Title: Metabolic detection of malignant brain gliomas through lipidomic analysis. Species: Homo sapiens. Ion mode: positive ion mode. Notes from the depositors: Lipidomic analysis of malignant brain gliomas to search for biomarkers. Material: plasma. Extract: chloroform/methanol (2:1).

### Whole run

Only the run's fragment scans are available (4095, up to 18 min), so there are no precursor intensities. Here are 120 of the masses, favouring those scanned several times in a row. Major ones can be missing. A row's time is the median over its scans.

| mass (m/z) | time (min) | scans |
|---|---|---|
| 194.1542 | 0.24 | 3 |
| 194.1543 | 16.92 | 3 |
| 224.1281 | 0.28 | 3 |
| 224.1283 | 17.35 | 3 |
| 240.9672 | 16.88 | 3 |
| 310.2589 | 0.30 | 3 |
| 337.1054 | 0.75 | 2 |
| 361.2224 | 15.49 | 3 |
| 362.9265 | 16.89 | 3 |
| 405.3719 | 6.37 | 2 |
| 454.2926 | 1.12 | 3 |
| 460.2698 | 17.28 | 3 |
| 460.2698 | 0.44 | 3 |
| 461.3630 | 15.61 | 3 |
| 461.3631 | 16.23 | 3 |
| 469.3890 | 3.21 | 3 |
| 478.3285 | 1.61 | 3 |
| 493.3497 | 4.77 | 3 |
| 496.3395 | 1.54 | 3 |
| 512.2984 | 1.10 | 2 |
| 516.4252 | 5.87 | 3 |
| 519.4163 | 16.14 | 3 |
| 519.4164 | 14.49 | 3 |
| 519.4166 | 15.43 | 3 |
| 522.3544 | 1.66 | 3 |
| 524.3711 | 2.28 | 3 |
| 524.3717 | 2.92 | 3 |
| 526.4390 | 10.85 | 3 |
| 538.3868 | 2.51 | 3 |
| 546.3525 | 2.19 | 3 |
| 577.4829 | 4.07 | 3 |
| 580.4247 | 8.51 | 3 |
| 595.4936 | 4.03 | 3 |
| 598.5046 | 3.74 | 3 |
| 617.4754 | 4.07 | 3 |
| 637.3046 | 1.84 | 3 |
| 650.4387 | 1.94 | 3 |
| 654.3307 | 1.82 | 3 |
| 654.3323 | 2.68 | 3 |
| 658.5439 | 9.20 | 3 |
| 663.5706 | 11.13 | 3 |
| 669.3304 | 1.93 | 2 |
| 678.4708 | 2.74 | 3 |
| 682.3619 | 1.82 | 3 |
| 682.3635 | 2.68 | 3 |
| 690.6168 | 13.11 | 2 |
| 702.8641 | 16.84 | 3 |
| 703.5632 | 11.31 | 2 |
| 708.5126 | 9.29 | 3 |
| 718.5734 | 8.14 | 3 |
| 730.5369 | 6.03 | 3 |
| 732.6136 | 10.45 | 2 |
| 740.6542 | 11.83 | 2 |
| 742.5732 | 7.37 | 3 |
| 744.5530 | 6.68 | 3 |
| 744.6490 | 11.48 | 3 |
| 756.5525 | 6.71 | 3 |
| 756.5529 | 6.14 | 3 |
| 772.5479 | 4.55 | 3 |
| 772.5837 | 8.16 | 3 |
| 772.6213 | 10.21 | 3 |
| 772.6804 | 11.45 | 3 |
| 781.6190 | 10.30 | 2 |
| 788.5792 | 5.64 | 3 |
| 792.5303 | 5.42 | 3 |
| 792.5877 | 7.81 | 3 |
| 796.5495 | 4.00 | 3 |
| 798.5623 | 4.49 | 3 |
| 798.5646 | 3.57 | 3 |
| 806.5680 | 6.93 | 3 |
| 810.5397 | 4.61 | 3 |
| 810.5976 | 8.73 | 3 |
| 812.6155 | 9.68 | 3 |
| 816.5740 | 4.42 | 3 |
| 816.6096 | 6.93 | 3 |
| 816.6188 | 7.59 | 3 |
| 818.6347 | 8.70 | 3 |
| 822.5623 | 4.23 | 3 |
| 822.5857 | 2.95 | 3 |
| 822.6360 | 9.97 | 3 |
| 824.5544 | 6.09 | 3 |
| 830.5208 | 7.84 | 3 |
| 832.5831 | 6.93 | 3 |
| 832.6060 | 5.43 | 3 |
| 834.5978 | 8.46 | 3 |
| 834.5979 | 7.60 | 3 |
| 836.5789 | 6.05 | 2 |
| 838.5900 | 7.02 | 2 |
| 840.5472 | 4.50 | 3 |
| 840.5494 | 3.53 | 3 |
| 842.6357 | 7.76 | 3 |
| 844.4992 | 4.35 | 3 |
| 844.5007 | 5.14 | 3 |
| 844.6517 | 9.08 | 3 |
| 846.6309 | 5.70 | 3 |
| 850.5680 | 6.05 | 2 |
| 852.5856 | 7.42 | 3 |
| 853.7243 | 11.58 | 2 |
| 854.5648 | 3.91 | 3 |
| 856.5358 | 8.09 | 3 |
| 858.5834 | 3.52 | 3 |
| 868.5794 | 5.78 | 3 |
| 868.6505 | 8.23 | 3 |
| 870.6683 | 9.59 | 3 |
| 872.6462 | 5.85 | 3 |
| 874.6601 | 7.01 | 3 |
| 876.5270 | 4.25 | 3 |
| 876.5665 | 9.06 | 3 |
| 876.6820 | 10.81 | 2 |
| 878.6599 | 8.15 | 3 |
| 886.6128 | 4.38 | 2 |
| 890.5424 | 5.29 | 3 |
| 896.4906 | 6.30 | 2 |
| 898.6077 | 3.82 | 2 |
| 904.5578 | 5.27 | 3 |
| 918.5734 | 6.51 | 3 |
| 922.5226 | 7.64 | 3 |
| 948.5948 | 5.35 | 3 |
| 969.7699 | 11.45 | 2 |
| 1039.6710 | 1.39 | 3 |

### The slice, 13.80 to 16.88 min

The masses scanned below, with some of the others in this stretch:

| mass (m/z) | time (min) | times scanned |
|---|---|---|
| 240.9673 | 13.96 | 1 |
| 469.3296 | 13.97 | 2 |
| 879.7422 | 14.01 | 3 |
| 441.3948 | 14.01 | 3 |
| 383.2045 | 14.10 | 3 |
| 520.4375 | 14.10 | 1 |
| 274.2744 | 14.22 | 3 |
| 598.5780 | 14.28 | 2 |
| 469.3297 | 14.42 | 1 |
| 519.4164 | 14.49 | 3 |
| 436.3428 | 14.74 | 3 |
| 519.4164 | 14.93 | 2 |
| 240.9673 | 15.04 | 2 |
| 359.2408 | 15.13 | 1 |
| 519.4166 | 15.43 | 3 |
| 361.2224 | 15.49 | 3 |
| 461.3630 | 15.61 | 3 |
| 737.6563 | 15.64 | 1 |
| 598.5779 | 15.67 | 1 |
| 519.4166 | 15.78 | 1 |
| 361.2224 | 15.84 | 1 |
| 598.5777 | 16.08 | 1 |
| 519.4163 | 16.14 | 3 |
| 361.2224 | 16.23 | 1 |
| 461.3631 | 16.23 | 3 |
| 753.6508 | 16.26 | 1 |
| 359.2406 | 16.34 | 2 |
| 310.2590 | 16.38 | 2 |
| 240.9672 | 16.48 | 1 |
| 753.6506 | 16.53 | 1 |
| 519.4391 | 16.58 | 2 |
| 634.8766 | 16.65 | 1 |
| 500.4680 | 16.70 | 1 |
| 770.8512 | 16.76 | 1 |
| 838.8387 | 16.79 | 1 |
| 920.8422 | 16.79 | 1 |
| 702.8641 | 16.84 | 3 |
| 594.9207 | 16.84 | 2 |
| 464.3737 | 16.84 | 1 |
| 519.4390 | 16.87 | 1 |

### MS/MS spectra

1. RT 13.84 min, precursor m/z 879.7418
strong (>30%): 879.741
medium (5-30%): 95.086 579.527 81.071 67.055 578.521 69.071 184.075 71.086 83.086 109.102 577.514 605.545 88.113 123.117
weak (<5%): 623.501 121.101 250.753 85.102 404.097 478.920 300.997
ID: Low-mass fragments fit 123.117 C9H15+, 121.101 C9H13+, 109.102 C8H13+, 95.086 C7H11+, 88.113 C5H14N+, 85.102 C6H13+, 83.086 C6H11+, 81.071 C6H9+, 71.086 C5H11+, 69.071 C5H9+, 67.055 C5H7+.

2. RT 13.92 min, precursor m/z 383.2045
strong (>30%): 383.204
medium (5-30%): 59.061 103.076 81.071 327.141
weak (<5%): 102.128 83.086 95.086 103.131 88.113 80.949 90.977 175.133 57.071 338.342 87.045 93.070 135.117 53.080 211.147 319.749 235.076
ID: Ion formula probably C18H32NaO7+. Confidence 0.72.
Peaks:
  m/z 57.071 C4H9+
  m/z 81.071 C6H9+
  m/z 83.086 C6H11+
  m/z 87.045 C4H7O2+
  m/z 93.070 C7H9+
  m/z 95.086 C7H11+
  m/z 103.076 C5H11O2+
  m/z 135.117 C10H15+
  m/z 175.133 C9H19O3+
  m/z 327.141 C14H24NaO7+ (loss of C4H8)
  m/z 383.204 precursor

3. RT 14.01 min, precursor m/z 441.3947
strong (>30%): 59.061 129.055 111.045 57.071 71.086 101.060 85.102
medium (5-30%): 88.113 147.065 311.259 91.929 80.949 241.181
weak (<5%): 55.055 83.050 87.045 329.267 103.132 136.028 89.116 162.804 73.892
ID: Likely formula C27H52O4 ([M+H]+, ion C27H53O4+). Confidence 0.90. Class: Fatty Acyls.
Candidates for C27H52O4 [M+H]+, with the chance of each:
  CCCCCCCCCCCCCOC(=O)CCCCC(=O)OCCCCCCCC (in silico): 0.14
  none of these: 0.86
Peaks:
  m/z 55.055 C4H7+
  m/z 57.071 C4H9+
  m/z 71.086 C5H11+
  m/z 83.050 C5H7O+
  m/z 85.102 C6H13+
  m/z 101.060 C5H9O2+
  m/z 111.045 C6H7O2+
  m/z 129.055 C6H9O3+
  m/z 147.065 C6H11O4+
  m/z 241.181 C14H25O3+
  m/z 311.259 C19H35O3+

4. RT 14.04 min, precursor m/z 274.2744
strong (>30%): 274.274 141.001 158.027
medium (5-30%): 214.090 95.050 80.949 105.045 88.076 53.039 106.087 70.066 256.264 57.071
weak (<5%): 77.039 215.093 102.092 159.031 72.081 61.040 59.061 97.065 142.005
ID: Composition C16H36NO2+; not identified further. Much of the strong signal is not assigned to this ion.

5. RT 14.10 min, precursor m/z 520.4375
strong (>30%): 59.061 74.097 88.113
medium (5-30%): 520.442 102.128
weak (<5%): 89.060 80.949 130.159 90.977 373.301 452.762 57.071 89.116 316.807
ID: Low-mass fragments fit 102.128 C6H16N+, 88.113 C5H14N+, 74.097 C4H12N+, 59.061 C2H7N2+.

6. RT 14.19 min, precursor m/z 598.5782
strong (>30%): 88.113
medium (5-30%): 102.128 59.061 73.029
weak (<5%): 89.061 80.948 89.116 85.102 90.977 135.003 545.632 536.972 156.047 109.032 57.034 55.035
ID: Ion formula probably C37H76NO4+. Confidence 0.62.
Peaks:
  m/z 73.029 C3H5O2+

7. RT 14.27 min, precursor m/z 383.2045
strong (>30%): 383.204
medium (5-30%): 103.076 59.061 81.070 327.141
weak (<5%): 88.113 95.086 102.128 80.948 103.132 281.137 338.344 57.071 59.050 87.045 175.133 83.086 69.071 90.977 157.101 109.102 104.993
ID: Likely Tributyl citrate, CCCCOC(=O)CC(O)(CC(=O)OCCCC)C(=O)OCCCC (C18H32O7, [M+Na]+). Confidence 0.70.
Candidates for C18H32O7 [M+Na]+, with the chance of each:
  Tributyl citrate, CCCCOC(=O)CC(O)(CC(=O)OCCCC)C(=O)OCCCC: 0.70
  none of these: 0.30
Peaks:
  m/z 57.071 C4H9+
  m/z 59.050 C3H7O+
  m/z 69.071 C5H9+
  m/z 81.070 C6H9+
  m/z 83.086 C6H11+
  m/z 87.045 C4H7O2+
  m/z 95.086 C7H11+
  m/z 103.076 C5H11O2+
  m/z 109.102 C8H13+
  m/z 157.101 C12H13+
  m/z 175.133 C9H19O3+
  m/z 281.137 C13H22NaO5+
  m/z 327.141 C14H24NaO7+ (loss of C4H8)
  m/z 383.204 precursor

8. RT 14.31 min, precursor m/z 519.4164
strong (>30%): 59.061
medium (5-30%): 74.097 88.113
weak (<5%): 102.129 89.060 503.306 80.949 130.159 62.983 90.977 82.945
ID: Candidate ion formulas, none certain: C31H55N2O4+ 0.64. If right, neutral C31H54N2O4, [M+H]+. If C31H55N2O4+: fragments: 88.113 C5H14N+, 74.097 C4H12N+, 59.061 C2H7N2+.

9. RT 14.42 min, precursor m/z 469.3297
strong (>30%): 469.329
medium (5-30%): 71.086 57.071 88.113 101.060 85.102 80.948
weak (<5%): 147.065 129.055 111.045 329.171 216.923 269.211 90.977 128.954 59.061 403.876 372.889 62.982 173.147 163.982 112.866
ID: Ion formula probably C28H46NaO4+. Another ion of the same compound would help confirm this. Confidence 0.59.
Peaks:
  m/z 57.071 C4H9+
  m/z 71.086 C5H11+
  m/z 85.102 C6H13+
  m/z 101.060 C5H9O2+
  m/z 111.045 C6H7O2+
  m/z 129.055 C6H9O3+
  m/z 147.065 C6H11O4+
  m/z 469.329 precursor

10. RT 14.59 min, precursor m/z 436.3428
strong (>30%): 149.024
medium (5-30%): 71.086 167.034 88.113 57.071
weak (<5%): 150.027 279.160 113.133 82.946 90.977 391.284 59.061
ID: Likely formula C26H42O4 ([M+NH4]+, ion C26H46NO4+). Confidence 0.92.
Candidates for C26H42O4 [M+NH4]+, with the chance of each:
  Dinonyl phthalate, CCCCCCCCCOC(=O)c1ccccc1C(=O)OCCCCCCCCC: 0.11
  Octyl decyl phthalate, CCCCCCCCCCOC(=O)c1ccccc1C(=O)OCCCCCCCC: 0.05
  1-O-heptyl 2-O-undecyl benzene-1,2-dicarboxylate, CCCCCCCCCCCOC(=O)c1ccccc1C(=O)OCCCCCCC: 0.04
  bis(2-ethylheptyl) benzene-1,2-dicarboxylate, CCCCCC(CC)COC(=O)c1ccccc1C(=O)OCC(CC)CCCCC: 0.03
  none of these: 0.77
Peaks:
  m/z 57.071 C4H9+
  m/z 71.086 C5H11+
  m/z 149.024 C8H5O3+
  m/z 167.034 C8H7O4+
  m/z 279.160 C16H23O4+

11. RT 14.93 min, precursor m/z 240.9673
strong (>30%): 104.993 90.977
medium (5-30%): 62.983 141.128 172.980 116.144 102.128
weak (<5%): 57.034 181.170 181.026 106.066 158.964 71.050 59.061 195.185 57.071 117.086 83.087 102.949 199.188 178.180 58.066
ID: Probably not a sample metabolite as such: salt cluster ion, C4H5O6Na4+. Confidence 0.97.

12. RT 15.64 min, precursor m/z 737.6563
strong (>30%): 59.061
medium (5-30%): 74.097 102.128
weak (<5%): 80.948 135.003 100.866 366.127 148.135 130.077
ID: Low-mass fragments fit 102.128 C6H16N+, 74.097 C4H12N+, 59.061 C2H7N2+.

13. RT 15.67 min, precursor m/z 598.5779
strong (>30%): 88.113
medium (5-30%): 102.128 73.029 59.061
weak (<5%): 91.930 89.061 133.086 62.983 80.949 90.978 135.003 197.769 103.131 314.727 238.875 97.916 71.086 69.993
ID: Ion formula probably C37H76NO4+. Confidence 0.62.
Peaks:
  m/z 73.029 C3H5O2+

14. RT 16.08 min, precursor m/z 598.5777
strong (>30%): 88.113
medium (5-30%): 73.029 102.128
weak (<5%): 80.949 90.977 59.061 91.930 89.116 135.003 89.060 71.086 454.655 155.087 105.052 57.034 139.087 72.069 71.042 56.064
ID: Ion formula probably C37H76NO4+. Confidence 0.62.
Peaks:
  m/z 73.029 C3H5O2+

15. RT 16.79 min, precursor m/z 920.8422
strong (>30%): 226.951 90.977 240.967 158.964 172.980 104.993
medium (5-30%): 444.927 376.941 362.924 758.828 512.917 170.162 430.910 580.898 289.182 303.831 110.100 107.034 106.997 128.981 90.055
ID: Low-mass fragments fit 107.034 C3H7O4+, 90.055 C3H8NO2+.

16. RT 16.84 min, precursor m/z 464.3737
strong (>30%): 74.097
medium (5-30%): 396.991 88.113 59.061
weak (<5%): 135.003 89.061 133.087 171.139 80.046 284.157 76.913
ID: Ion formula probably C28H50NO4+. Confidence 0.85.
Peaks:
  m/z 74.097 C4H12N+
  m/z 88.113 C5H14N+

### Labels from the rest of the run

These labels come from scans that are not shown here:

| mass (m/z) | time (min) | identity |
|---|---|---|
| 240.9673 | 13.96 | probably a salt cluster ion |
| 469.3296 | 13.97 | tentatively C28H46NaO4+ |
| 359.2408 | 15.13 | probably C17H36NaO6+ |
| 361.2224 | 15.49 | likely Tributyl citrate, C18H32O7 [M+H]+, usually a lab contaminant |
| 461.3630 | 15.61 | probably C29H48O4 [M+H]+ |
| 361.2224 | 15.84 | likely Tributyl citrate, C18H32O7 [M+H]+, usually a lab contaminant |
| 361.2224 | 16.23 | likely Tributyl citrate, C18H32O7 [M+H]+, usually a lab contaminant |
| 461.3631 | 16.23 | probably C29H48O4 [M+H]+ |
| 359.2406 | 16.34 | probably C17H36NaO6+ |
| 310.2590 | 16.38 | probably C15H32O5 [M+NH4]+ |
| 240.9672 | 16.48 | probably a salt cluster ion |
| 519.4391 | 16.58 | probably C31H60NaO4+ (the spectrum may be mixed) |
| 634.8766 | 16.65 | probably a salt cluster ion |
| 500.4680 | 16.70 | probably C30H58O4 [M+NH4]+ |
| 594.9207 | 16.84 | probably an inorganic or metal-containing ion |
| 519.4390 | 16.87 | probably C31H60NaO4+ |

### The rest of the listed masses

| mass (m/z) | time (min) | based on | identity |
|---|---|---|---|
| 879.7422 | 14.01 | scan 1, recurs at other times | not assigned (perhaps background, or a peak's tail) |
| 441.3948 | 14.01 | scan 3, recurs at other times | probably C27H52O4 [M+H]+ (perhaps background, or a peak's tail) |
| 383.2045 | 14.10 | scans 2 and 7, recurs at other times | likely Tributyl citrate, C18H32O7 [M+Na]+, usually a lab contaminant (perhaps background, or a peak's tail) |
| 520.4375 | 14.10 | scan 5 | not assigned |
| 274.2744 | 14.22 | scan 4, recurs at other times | probably C16H36NO2+ (the spectrum may be mixed) (perhaps background, or a peak's tail) |
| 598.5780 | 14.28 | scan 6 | tentatively C37H76NO4+ |
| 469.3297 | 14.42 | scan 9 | tentatively C28H46NaO4+ |
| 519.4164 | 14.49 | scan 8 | not assigned |
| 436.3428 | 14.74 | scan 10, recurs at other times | probably C26H42O4 [M+NH4]+ (perhaps background, or a peak's tail) |
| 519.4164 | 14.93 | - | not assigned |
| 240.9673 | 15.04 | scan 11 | probably a salt cluster ion |
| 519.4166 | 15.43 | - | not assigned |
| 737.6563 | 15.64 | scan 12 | not assigned |
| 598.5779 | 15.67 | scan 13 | tentatively C37H76NO4+ |
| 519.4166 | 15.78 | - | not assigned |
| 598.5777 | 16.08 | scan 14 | tentatively C37H76NO4+ |
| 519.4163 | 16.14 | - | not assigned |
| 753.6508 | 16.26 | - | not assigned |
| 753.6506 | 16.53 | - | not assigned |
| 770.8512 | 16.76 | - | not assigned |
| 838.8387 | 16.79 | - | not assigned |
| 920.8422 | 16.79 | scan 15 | not assigned |
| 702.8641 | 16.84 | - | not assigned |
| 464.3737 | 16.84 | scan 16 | tentatively C28H50NO4+ |